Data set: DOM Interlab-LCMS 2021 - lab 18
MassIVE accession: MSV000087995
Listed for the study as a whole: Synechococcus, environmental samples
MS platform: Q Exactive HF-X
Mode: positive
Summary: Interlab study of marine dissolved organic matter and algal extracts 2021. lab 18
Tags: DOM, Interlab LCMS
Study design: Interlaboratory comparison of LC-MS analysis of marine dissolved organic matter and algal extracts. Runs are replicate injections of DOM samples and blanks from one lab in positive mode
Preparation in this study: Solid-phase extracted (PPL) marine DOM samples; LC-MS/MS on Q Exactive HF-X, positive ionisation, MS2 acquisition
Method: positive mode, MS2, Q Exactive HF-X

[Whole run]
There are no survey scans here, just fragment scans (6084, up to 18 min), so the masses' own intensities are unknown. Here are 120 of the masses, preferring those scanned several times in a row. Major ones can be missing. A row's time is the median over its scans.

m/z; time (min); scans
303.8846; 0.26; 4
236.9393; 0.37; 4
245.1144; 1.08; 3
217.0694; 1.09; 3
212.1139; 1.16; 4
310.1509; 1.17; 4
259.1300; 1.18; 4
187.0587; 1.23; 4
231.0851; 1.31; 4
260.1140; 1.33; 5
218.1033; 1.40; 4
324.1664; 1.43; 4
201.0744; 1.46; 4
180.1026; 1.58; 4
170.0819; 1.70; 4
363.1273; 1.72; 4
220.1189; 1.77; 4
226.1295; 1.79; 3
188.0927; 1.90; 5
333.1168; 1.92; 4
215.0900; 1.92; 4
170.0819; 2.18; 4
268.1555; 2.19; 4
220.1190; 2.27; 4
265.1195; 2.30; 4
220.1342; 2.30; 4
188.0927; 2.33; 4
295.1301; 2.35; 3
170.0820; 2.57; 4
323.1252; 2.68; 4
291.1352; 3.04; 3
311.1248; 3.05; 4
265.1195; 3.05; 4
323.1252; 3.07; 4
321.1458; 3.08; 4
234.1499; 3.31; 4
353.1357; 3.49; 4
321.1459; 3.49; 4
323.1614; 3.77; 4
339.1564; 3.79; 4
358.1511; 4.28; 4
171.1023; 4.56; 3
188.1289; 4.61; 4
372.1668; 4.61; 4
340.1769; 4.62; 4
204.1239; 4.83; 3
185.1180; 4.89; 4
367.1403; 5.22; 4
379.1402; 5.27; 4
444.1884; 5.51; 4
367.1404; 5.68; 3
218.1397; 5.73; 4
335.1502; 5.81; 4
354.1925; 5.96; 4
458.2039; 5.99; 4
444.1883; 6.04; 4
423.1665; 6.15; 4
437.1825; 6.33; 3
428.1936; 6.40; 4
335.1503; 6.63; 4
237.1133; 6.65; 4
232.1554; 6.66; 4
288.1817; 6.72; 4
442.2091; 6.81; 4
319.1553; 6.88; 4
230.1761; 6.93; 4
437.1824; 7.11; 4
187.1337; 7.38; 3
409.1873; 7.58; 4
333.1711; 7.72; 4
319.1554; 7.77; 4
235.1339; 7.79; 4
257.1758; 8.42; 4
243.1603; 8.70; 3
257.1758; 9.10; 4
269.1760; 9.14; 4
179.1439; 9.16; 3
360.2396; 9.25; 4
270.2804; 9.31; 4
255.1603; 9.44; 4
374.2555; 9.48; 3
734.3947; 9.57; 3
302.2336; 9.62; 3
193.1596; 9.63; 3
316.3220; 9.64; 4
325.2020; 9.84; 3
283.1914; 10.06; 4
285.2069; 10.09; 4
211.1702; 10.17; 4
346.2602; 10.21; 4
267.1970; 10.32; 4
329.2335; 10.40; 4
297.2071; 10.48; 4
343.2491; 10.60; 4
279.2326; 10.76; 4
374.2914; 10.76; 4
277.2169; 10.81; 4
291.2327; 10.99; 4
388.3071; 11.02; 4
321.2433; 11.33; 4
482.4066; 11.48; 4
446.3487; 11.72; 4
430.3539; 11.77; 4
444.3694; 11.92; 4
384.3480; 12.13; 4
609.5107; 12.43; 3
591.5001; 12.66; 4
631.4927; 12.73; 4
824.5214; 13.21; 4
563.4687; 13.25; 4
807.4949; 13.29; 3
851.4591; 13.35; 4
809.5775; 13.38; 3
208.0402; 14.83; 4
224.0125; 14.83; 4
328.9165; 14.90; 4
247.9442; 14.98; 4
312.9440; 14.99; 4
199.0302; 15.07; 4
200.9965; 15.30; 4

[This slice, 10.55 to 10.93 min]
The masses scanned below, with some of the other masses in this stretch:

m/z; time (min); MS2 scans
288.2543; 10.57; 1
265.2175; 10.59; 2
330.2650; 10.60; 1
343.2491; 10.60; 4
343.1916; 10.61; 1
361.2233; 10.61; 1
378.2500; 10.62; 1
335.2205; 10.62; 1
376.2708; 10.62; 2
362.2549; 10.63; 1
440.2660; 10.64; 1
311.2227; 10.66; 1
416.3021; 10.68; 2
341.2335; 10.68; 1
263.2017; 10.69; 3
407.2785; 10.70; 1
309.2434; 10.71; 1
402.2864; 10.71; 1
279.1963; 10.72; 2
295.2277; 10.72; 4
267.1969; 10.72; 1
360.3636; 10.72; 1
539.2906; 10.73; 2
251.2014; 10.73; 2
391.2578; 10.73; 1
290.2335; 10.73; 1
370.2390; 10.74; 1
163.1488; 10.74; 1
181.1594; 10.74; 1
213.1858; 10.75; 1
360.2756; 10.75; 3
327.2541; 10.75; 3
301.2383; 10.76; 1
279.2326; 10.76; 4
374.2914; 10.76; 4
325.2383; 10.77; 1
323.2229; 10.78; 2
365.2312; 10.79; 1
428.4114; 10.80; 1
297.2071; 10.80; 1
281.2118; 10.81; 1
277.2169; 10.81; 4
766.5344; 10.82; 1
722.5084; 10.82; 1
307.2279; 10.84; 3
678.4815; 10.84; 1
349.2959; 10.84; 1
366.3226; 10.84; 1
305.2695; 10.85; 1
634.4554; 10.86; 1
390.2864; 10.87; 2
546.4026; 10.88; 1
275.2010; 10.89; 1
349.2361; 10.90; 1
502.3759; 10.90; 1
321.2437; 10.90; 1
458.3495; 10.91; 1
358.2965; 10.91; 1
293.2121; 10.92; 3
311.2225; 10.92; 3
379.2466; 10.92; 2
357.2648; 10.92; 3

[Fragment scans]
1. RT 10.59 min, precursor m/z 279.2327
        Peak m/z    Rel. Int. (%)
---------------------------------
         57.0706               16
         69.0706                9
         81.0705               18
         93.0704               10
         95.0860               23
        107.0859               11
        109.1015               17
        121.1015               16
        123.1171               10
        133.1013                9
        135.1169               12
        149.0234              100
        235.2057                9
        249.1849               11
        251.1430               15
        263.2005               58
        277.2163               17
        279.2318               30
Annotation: Ion formula C18H31O2+; adduct and structure open. (p = 1.00).
Peak formulas, by exact mass:
279.2318 precursor
263.2005 C17H27O2+
249.1849 C16H25O2+
235.2057 C16H27O+
135.1169 C10H15+
133.1013 C10H13+
123.1171 C9H15+
121.1015 C9H13+
109.1015 C8H13+
107.0859 C8H11+
95.0860 C7H11+
93.0704 C7H9+
81.0705 C6H9+
69.0706 C5H9+
57.0706 C4H9+

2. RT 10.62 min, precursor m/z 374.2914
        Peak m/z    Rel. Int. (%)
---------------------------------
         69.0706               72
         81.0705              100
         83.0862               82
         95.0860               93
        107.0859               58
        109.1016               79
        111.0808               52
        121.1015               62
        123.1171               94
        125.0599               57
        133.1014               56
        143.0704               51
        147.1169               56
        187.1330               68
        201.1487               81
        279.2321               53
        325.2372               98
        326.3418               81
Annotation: Tentative composition C20H40NO5+. (p = 0.84).
Peak formulas, by exact mass:
325.2372 C19H33O4+
279.2321 C18H31O2+
201.1487 C11H21O3+
187.1330 C10H19O3+
147.1169 C11H15+
143.0704 C7H11O3+
133.1014 C10H13+
125.0599 C7H9O2+
123.1171 C9H15+
121.1015 C9H13+
111.0808 C7H11O+
109.1016 C8H13+
107.0859 C8H11+
95.0860 C7H11+
83.0862 C6H11+
81.0705 C6H9+
69.0706 C5H9+

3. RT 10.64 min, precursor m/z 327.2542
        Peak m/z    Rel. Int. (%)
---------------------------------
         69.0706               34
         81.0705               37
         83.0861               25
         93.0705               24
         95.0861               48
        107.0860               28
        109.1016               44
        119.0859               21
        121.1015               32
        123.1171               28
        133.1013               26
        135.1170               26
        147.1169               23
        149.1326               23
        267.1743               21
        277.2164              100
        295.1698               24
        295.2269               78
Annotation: Ion C19H35O4+, likely [M+H]+ of C19H34O4; structure open. (p = 0.71).
Peak formulas, by exact mass:
295.2269 C18H31O3+
277.2164 C18H29O2+
149.1326 C11H17+
147.1169 C11H15+
135.1170 C10H15+
133.1013 C10H13+
123.1171 C9H15+
121.1015 C9H13+
119.0859 C9H11+
109.1016 C8H13+
107.0860 C8H11+
95.0861 C7H11+
93.0705 C7H9+
83.0861 C6H11+
81.0705 C6H9+
69.0706 C5H9+

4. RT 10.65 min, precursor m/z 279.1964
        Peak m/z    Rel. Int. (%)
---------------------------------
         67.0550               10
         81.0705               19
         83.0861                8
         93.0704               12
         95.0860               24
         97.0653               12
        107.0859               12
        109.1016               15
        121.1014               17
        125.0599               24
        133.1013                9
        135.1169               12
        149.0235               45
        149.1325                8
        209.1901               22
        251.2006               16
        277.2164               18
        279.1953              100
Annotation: Ion formula C17H27O3+; adduct and structure open. (p = 1.00).
Peak formulas, by exact mass:
279.1953 precursor
251.2006 C16H27O2+
209.1901 C14H25O+
149.1325 C11H17+
135.1169 C10H15+
133.1013 C10H13+
125.0599 C7H9O2+
121.1014 C9H13+
109.1016 C8H13+
107.0859 C8H11+
97.0653 C6H9O+
95.0860 C7H11+
93.0704 C7H9+
83.0861 C6H11+
81.0705 C6H9+
67.0550 C5H7+

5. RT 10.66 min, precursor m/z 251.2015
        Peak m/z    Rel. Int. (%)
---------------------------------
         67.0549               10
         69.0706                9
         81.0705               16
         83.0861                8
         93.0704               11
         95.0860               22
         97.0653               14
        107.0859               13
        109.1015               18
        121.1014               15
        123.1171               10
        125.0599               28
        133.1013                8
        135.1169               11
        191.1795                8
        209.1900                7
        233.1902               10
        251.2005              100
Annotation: Ion formula C16H27O2+; adduct and structure open. (p = 1.00).
Peak formulas, by exact mass:
251.2005 precursor
233.1902 C16H25O+
209.1900 C14H25O+
191.1795 C14H23+
135.1169 C10H15+
133.1013 C10H13+
125.0599 C7H9O2+
123.1171 C9H15+
121.1014 C9H13+
109.1015 C8H13+
107.0859 C8H11+
97.0653 C6H9O+
95.0860 C7H11+
93.0704 C7H9+
83.0861 C6H11+
81.0705 C6H9+
69.0706 C5H9+
67.0549 C5H7+

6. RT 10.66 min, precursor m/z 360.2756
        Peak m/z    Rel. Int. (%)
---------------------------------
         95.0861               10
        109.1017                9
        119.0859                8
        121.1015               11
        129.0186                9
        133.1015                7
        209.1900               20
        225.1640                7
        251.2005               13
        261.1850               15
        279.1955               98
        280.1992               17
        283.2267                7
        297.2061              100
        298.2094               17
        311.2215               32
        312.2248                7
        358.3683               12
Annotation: Ion C19H38NO5+, likely [M+NH4]+ of C19H34O5; structure open. (p = 0.96).
Peak formulas, by exact mass:
311.2215 C18H31O4+
297.2061 C17H29O4+
283.2267 C17H31O3+
279.1955 C17H27O3+
261.1850 C17H25O2+
251.2005 C16H27O2+
209.1900 C14H25O+
133.1015 C10H13+
129.0186 C5H5O4+
121.1015 C9H13+
119.0859 C9H11+
109.1017 C8H13+
95.0861 C7H11+

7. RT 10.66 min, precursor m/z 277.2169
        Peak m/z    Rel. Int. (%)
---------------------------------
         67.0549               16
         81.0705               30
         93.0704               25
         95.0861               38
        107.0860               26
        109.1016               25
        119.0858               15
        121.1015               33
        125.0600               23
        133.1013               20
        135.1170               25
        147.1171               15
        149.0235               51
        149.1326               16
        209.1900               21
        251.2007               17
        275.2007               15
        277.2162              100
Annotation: Ion formula C18H29O2+; adduct and structure open. (p = 1.00).
Peak formulas, by exact mass:
277.2162 precursor
251.2007 C16H27O2+
209.1900 C14H25O+
149.1326 C11H17+
147.1171 C11H15+
135.1170 C10H15+
133.1013 C10H13+
125.0600 C7H9O2+
121.1015 C9H13+
119.0858 C9H11+
109.1016 C8H13+
107.0860 C8H11+
95.0861 C7H11+
93.0704 C7H9+
81.0705 C6H9+
67.0549 C5H7+

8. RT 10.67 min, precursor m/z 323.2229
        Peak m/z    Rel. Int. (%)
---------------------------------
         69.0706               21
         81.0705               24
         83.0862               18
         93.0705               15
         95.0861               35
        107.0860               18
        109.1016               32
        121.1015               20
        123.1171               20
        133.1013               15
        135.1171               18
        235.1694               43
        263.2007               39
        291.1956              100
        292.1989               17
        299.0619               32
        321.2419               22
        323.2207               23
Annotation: Losses from the precursor: CH4O to 291.1956, C2H4O2 to 263.2007. Fragments with one fitting formula: 135.1171 C10H15+, 133.1013 C10H13+, 123.1171 C9H15+, 121.1015 C9H13+, 109.1016 C8H13+, 107.0860 C8H11+, 95.0861 C7H11+, 93.0705 C7H9+, 83.0862 C6H11+, 81.0705 C6H9+, 69.0706 C5H9+.

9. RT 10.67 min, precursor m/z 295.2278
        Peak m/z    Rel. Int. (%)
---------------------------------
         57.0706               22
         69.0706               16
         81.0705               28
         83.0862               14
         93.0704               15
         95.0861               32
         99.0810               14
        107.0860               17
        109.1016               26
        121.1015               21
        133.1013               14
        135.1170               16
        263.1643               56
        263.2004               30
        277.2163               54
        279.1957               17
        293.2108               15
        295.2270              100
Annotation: Ion formula C18H31O3+; adduct and structure open. (p = 1.00).
Peak formulas, by exact mass:
295.2270 precursor
279.1957 C17H27O3+
277.2163 C18H29O2+
263.2004 C17H27O2+
135.1170 C10H15+
133.1013 C10H13+
121.1015 C9H13+
109.1016 C8H13+
107.0860 C8H11+
99.0810 C6H11O+
95.0861 C7H11+
93.0704 C7H9+
83.0862 C6H11+
81.0705 C6H9+
69.0706 C5H9+
57.0706 C4H9+

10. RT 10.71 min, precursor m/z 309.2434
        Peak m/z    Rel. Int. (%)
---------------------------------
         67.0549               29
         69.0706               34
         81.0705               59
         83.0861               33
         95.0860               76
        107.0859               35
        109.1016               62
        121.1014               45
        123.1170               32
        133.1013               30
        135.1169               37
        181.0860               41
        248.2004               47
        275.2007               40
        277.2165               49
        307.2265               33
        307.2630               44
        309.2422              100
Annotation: Ion formula C19H33O3+; adduct and structure open. (p = 0.99).
Peak formulas, by exact mass:
309.2422 precursor
277.2165 C18H29O2+
275.2007 C18H27O2+
181.0860 C10H13O3+
135.1169 C10H15+
133.1013 C10H13+
123.1170 C9H15+
121.1014 C9H13+
109.1016 C8H13+
107.0859 C8H11+
95.0860 C7H11+
83.0861 C6H11+
81.0705 C6H9+
69.0706 C5H9+
67.0549 C5H7+

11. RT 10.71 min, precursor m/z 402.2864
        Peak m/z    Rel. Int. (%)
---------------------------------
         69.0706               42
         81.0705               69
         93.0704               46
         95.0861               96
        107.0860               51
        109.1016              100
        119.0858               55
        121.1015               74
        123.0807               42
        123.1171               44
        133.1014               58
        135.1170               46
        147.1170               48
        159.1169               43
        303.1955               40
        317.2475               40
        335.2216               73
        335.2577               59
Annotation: Ion C21H40NO6+, likely [M+NH4]+ of C21H36O6; structure open. (p = 0.93).
Peak formulas, by exact mass:
335.2216 C20H31O4+
303.1955 C19H27O3+
159.1169 C12H15+
147.1170 C11H15+
135.1170 C10H15+
133.1014 C10H13+
123.1171 C9H15+
123.0807 C8H11O+
121.1015 C9H13+
119.0858 C9H11+
109.1016 C8H13+
107.0860 C8H11+
95.0861 C7H11+
93.0704 C7H9+
81.0705 C6H9+
69.0706 C5H9+

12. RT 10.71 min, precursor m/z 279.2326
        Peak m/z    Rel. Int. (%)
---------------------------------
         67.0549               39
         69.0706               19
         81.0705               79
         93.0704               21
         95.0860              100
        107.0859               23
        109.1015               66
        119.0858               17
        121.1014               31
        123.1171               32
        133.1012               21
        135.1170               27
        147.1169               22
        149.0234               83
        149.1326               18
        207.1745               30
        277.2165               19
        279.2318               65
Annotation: Ion formula C18H31O2+; adduct and structure open. (p = 1.00).
Peak formulas, by exact mass:
279.2318 precursor
207.1745 C14H23O+
149.1326 C11H17+
147.1169 C11H15+
135.1170 C10H15+
133.1012 C10H13+
123.1171 C9H15+
121.1014 C9H13+
119.0858 C9H11+
109.1015 C8H13+
107.0859 C8H11+
95.0860 C7H11+
93.0704 C7H9+
81.0705 C6H9+
69.0706 C5H9+
67.0549 C5H7+

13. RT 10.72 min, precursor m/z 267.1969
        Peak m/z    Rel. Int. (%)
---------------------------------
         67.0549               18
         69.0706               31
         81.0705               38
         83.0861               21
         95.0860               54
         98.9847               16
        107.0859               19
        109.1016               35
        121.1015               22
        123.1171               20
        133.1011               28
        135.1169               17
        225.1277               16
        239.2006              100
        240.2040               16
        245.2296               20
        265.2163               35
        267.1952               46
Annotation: Ion formula C16H27O3+; adduct and structure open. (p = 0.98).
Peak formulas, by exact mass:
267.1952 precursor
239.2006 C15H27O2+
135.1169 C10H15+
133.1011 C10H13+
123.1171 C9H15+
121.1015 C9H13+
109.1016 C8H13+
107.0859 C8H11+
95.0860 C7H11+
83.0861 C6H11+
81.0705 C6H9+
69.0706 C5H9+
67.0549 C5H7+

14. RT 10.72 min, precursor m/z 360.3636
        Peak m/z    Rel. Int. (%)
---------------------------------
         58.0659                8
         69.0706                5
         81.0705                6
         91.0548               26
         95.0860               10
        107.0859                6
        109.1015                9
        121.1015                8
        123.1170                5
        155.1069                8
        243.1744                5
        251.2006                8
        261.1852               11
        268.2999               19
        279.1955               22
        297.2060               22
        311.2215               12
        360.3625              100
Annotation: Tentative composition C25H46N+. (p = 0.85).
Peak formulas, by exact mass:
360.3625 precursor
268.2999 C18H38N+
123.1170 C9H15+
121.1015 C9H13+
109.1015 C8H13+
107.0859 C8H11+
95.0860 C7H11+
91.0548 C7H7+
81.0705 C6H9+
69.0706 C5H9+
58.0659 C3H8N+

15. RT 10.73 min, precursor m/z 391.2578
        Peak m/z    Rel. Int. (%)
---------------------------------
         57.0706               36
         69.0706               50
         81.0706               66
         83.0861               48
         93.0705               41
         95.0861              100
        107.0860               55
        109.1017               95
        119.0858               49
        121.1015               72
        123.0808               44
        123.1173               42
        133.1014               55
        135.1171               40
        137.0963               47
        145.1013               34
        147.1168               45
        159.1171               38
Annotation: Fragments with one fitting formula: 159.1171 C12H15+, 147.1168 C11H15+, 145.1013 C11H13+, 135.1171 C10H15+, 133.1014 C10H13+, 123.1173 C9H15+, 121.1015 C9H13+, 119.0858 C9H11+, 109.1017 C8H13+, 107.0860 C8H11+, 95.0861 C7H11+, 93.0705 C7H9+, 83.0861 C6H11+, 81.0706 C6H9+, 69.0706 C5H9+, 57.0706 C4H9+.

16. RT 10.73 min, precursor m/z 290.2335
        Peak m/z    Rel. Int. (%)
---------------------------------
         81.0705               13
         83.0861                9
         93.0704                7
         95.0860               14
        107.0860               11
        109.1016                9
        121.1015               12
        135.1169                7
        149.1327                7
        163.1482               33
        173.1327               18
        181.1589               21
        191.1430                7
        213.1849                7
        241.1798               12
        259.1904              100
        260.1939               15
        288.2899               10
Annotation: Tentatively Dimethyl brassylate, COC(=O)CCCCCCCCCCCC(=O)OC or a related isomer (C15H28O4, [M+NH4]+). (p = 0.50). Class: Fatty Acyls.
Peak formulas, by exact mass:
259.1904 C14H27O4+
241.1798 C14H25O3+
213.1849 C13H25O2+
191.1430 C13H19O+
181.1589 C12H21O+
173.1327 C13H17+
163.1482 C12H19+
149.1327 C11H17+
135.1169 C10H15+
121.1015 C9H13+
109.1016 C8H13+
107.0860 C8H11+
95.0860 C7H11+
93.0704 C7H9+
83.0861 C6H11+
81.0705 C6H9+
Candidates for C15H28O4 [M+NH4]+, with the chance of each:
Dimethyl brassylate, COC(=O)CCCCCCCCCCCC(=O)OC 27%
not listed 73%

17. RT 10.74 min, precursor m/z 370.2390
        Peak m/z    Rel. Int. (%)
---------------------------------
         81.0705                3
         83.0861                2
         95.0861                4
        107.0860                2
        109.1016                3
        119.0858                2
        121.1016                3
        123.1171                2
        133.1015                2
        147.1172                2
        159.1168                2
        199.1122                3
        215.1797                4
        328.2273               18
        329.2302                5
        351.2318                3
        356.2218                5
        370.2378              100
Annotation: Tentative composition C23H32NO3+. (p = 0.70).
Peak formulas, by exact mass:
370.2378 precursor
356.2218 C22H30NO3+
328.2273 C21H30NO2+
215.1797 C16H23+
199.1122 C14H15O+
159.1168 C12H15+
147.1172 C11H15+
133.1015 C10H13+
123.1171 C9H15+
121.1016 C9H13+
119.0858 C9H11+
109.1016 C8H13+
107.0860 C8H11+
95.0861 C7H11+
83.0861 C6H11+
81.0705 C6H9+

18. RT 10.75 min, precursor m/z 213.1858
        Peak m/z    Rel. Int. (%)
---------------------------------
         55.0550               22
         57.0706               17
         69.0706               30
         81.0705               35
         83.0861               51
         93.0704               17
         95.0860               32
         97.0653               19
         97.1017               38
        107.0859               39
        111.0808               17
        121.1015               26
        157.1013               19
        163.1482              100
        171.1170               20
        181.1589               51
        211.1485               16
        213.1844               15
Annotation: Ion formula C13H25O2+; adduct and structure open. (p = 1.00).
Peak formulas, by exact mass:
213.1844 precursor
181.1589 C12H21O+
163.1482 C12H19+
111.0808 C7H11O+
107.0859 C8H11+
97.1017 C7H13+
97.0653 C6H9O+
95.0860 C7H11+
93.0704 C7H9+
83.0861 C6H11+
81.0705 C6H9+
69.0706 C5H9+
57.0706 C4H9+
55.0550 C4H7+
Candidates for C13H26O3 [M+H-H2O]+, with the chance of each:
methyl 5-hydroxydodecanoate, CCCCCCCC(O)CCCC(=O)OC 7%
methyl 10-hydroxydodecanoate, CCC(O)CCCCCCCCC(=O)OC 5%
methyl 4-hydroxydodecanoate, CCCCCCCCC(O)CCC(=O)OC 3%
not listed 85%

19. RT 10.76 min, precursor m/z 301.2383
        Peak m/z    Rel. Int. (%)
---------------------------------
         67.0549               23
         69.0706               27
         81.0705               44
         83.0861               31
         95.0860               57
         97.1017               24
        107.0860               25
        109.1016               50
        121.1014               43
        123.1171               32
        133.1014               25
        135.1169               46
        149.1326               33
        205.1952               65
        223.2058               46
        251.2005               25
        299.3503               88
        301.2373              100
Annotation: Ion C17H33O4+, likely [M+H]+ of C17H32O4; structure open. (p = 0.91).
Peak formulas, by exact mass:
301.2373 precursor
251.2005 C16H27O2+
223.2058 C15H27O+
205.1952 C15H25+
149.1326 C11H17+
135.1169 C10H15+
133.1014 C10H13+
123.1171 C9H15+
121.1014 C9H13+
109.1016 C8H13+
107.0860 C8H11+
97.1017 C7H13+
95.0860 C7H11+
83.0861 C6H11+
81.0705 C6H9+
69.0706 C5H9+
67.0549 C5H7+

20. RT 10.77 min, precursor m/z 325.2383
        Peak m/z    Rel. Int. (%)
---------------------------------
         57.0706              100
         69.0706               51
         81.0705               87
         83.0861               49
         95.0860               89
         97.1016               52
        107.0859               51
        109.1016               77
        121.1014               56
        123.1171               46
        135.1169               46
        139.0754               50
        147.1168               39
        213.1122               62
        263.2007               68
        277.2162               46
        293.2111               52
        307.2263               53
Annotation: Ion formula C19H33O4+; adduct and structure open. (p = 0.99).
Peak formulas, by exact mass:
307.2263 C19H31O3+
293.2111 C18H29O3+
277.2162 C18H29O2+
263.2007 C17H27O2+
213.1122 C11H17O4+
147.1168 C11H15+
139.0754 C8H11O2+
135.1169 C10H15+
123.1171 C9H15+
121.1014 C9H13+
109.1016 C8H13+
107.0859 C8H11+
97.1016 C7H13+
95.0860 C7H11+
83.0861 C6H11+
81.0705 C6H9+
69.0706 C5H9+
57.0706 C4H9+

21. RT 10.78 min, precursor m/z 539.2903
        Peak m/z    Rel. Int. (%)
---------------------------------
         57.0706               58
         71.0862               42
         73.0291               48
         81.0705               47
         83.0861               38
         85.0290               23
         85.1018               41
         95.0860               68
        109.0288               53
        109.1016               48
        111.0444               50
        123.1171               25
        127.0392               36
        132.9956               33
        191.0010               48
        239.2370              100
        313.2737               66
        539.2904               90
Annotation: Tentative composition C25H47O10S+. (p = 0.51).
Peak formulas, by exact mass:
539.2904 precursor
313.2737 C19H37O3+
239.2370 C16H31O+
191.0010 C6H7O5S+
132.9956 C4H5O3S+
127.0392 C6H7O3+
123.1171 C9H15+
111.0444 C6H7O2+
109.1016 C8H13+
109.0288 C6H5O2+
95.0860 C7H11+
85.1018 C6H13+
85.0290 C4H5O2+
83.0861 C6H11+
81.0705 C6H9+
73.0291 C3H5O2+
71.0862 C5H11+
57.0706 C4H9+

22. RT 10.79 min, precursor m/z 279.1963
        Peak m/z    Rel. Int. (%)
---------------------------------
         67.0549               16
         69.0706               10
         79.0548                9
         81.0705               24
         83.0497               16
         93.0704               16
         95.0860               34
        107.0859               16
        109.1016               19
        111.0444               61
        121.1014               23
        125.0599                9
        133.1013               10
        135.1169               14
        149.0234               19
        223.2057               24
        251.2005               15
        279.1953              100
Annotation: Ion formula C17H27O3+; adduct and structure open. (p = 0.99).
Peak formulas, by exact mass:
279.1953 precursor
251.2005 C16H27O2+
223.2057 C15H27O+
135.1169 C10H15+
133.1013 C10H13+
125.0599 C7H9O2+
121.1014 C9H13+
111.0444 C6H7O2+
109.1016 C8H13+
107.0859 C8H11+
95.0860 C7H11+
93.0704 C7H9+
83.0497 C5H7O+
81.0705 C6H9+
79.0548 C6H7+
69.0706 C5H9+
67.0549 C5H7+

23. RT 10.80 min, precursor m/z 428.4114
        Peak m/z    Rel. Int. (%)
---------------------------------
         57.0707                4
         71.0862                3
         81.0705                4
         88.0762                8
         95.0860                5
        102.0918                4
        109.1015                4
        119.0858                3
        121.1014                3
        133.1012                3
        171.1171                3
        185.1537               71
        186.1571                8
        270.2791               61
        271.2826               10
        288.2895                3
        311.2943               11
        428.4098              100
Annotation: Tentative composition C26H54NO3+. (p = 0.59).
Peak formulas, by exact mass:
428.4098 precursor
311.2943 C20H39O2+
288.2895 C17H38NO2+
270.2791 C17H36NO+
185.1537 C11H21O2+
133.1012 C10H13+
121.1014 C9H13+
119.0858 C9H11+
109.1015 C8H13+
102.0918 C5H12NO+
95.0860 C7H11+
88.0762 C4H10NO+
81.0705 C6H9+
71.0862 C5H11+
57.0707 C4H9+

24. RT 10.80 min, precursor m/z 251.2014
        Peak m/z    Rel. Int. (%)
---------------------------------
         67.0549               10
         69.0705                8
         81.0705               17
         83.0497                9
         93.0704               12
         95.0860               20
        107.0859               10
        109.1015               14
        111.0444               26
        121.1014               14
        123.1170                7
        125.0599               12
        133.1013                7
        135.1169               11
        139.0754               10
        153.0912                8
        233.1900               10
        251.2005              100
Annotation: Ion formula C16H27O2+; adduct and structure open. (p = 1.00).
Peak formulas, by exact mass:
251.2005 precursor
233.1900 C16H25O+
153.0912 C9H13O2+
139.0754 C8H11O2+
135.1169 C10H15+
133.1013 C10H13+
125.0599 C7H9O2+
123.1170 C9H15+
121.1014 C9H13+
111.0444 C6H7O2+
109.1015 C8H13+
107.0859 C8H11+
95.0860 C7H11+
93.0704 C7H9+
83.0497 C5H7O+
81.0705 C6H9+
69.0705 C5H9+
67.0549 C5H7+

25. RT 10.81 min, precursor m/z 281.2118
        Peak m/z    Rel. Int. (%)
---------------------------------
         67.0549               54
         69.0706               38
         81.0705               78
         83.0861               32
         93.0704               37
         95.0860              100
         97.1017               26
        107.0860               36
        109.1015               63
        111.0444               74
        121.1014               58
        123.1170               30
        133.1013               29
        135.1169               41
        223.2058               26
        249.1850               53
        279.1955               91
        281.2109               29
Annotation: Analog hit: FA 18:2;O | [M+H-H2O]+ | delta +1.9793 | +O -CH2. That gives C17H29O3+. The formula is firmer than the structure.
Peak formulas, by exact mass:
281.2109 precursor
135.1169 C10H15+
133.1013 C10H13+
123.1170 C9H15+
121.1014 C9H13+
109.1015 C8H13+
107.0860 C8H11+
97.1017 C7H13+
95.0860 C7H11+
93.0704 C7H9+
83.0861 C6H11+
81.0705 C6H9+
69.0706 C5H9+
67.0549 C5H7+

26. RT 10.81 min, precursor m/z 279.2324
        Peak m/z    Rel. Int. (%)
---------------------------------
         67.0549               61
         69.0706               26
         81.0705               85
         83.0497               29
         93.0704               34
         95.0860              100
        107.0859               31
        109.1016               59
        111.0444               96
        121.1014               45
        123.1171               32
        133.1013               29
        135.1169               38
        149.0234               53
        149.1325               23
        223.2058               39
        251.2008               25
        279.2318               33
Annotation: Ion formula C18H31O2+; adduct and structure open. (p = 1.00).
Peak formulas, by exact mass:
279.2318 precursor
251.2008 C16H27O2+
223.2058 C15H27O+
149.1325 C11H17+
135.1169 C10H15+
133.1013 C10H13+
123.1171 C9H15+
121.1014 C9H13+
111.0444 C6H7O2+
109.1016 C8H13+
107.0859 C8H11+
95.0860 C7H11+
93.0704 C7H9+
83.0497 C5H7O+
81.0705 C6H9+
69.0706 C5H9+
67.0549 C5H7+

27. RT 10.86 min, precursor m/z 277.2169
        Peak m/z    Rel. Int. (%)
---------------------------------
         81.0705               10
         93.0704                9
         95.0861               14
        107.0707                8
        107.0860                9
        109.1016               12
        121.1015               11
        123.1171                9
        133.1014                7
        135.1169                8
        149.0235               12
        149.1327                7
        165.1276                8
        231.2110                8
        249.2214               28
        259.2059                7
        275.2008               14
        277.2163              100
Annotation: Ion formula C18H29O2+; adduct and structure open. (p = 1.00).
Peak formulas, by exact mass:
277.2163 precursor
259.2059 C18H27O+
249.2214 C17H29O+
231.2110 C17H27+
165.1276 C11H17O+
149.1327 C11H17+
135.1169 C10H15+
133.1014 C10H13+
123.1171 C9H15+
121.1015 C9H13+
109.1016 C8H13+
107.0860 C8H11+
95.0861 C7H11+
93.0704 C7H9+
81.0705 C6H9+

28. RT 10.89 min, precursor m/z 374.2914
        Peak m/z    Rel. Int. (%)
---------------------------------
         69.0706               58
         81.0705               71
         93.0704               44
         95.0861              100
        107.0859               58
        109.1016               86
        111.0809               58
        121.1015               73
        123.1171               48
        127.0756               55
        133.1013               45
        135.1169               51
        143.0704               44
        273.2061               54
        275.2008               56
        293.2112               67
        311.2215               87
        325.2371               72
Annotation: Ion C20H40NO5+, likely [M+NH4]+ of C20H36O5; structure open. (p = 0.93).
Peak formulas, by exact mass:
325.2371 C19H33O4+
311.2215 C18H31O4+
293.2112 C18H29O3+
275.2008 C18H27O2+
273.2061 C15H29O4+
143.0704 C7H11O3+
135.1169 C10H15+
133.1013 C10H13+
127.0756 C7H11O2+
123.1171 C9H15+
121.1015 C9H13+
111.0809 C7H11O+
109.1016 C8H13+
107.0859 C8H11+
95.0861 C7H11+
93.0704 C7H9+
81.0705 C6H9+
69.0706 C5H9+

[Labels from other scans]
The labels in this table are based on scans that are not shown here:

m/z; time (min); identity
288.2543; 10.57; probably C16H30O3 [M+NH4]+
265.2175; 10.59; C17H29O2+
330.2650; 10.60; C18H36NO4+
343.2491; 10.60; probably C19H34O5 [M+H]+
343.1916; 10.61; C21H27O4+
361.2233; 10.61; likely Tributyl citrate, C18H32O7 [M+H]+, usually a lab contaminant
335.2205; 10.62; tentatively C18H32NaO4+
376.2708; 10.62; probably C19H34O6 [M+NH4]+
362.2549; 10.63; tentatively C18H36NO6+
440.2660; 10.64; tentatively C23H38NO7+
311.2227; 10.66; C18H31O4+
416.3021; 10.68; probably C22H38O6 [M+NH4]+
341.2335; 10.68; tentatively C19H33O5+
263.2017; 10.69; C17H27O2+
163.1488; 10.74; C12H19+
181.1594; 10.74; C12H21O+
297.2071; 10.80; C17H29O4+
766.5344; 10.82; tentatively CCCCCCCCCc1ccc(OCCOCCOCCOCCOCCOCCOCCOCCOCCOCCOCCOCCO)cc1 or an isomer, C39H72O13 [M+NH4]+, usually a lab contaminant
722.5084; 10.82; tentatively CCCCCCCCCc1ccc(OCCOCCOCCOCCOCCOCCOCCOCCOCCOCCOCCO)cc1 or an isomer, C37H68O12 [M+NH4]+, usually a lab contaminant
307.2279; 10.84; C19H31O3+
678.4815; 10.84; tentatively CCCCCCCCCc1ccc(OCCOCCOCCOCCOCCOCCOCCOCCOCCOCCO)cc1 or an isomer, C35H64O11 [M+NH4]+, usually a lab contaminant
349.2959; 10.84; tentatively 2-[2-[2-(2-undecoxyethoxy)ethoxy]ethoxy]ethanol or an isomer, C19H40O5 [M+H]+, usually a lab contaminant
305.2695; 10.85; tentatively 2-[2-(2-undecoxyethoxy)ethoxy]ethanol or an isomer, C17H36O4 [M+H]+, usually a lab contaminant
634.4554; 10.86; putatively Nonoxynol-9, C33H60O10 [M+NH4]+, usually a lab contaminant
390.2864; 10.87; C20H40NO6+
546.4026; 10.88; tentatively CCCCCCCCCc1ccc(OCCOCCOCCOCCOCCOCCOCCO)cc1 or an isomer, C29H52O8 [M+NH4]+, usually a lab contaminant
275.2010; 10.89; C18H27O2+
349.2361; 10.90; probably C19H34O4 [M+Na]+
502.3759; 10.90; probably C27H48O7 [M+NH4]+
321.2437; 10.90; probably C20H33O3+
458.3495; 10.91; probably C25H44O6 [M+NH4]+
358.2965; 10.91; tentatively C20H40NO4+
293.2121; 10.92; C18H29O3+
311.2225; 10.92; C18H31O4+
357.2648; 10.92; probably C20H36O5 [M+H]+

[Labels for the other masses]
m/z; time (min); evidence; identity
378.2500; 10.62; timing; probably [M+NH4]+ of the molecule that gives 361.2233 (likely Tributyl citrate), usually a lab contaminant
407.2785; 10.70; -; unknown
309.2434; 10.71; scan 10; C19H33O3+
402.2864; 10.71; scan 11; probably C21H36O6 [M+NH4]+
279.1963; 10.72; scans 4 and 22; C17H27O3+
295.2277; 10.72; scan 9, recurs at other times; C18H31O3+ (perhaps background, or a peak's tail)
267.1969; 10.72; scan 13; C16H27O3+
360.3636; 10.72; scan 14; tentatively C25H46N+
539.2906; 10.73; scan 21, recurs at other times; tentatively C25H47O10S+ (perhaps background, or a peak's tail)
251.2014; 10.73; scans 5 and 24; C16H27O2+
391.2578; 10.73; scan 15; unknown
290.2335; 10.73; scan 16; tentatively Dimethyl brassylate or an isomer, C15H28O4 [M+NH4]+
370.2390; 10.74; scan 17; tentatively C23H32NO3+
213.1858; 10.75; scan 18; C13H25O2+
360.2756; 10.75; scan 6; probably C19H34O5 [M+NH4]+
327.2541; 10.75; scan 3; probably C19H34O4 [M+H]+
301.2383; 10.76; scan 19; probably C17H32O4 [M+H]+
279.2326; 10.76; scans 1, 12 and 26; C18H31O2+
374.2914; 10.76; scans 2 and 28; probably C20H36O5 [M+NH4]+
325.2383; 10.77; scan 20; C19H33O4+
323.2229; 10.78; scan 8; unknown
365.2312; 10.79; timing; probably [M+Na]+ of the molecule that gives 360.2756 (C19H34O5)
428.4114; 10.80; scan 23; tentatively C26H54NO3+
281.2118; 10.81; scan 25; C17H29O3+
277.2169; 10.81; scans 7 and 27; C18H29O2+
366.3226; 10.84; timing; probably [M+NH4]+ of the molecule that gives 349.2959 (C19H40O5), usually a lab contaminant
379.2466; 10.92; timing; probably [M+Na]+ of the molecule that gives 357.2648 (C20H36O5)

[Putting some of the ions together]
- At 10.61 min, 2 masses probably come from one molecule, likely Tributyl citrate (C18H32O7), usually a lab contaminant: 361.2233 [M+H]+ and 378.2500 [M+NH4]+.
- At 10.75 min, 2 masses probably come from one molecule, C19H34O5: 360.2756 [M+NH4]+ and 365.2312 [M+Na]+.
- At 10.84 min, 2 masses probably come from one molecule, tentatively 2-[2-[2-(2-undecoxyethoxy)ethoxy]ethoxy]ethanol or an isomer (C19H40O5), usually a lab contaminant: 349.2959 [M+H]+ and 366.3226 [M+NH4]+.
- At 10.92 min, 2 masses probably come from one molecule, C20H36O5: 357.2648 [M+H]+ and 379.2466 [M+Na]+.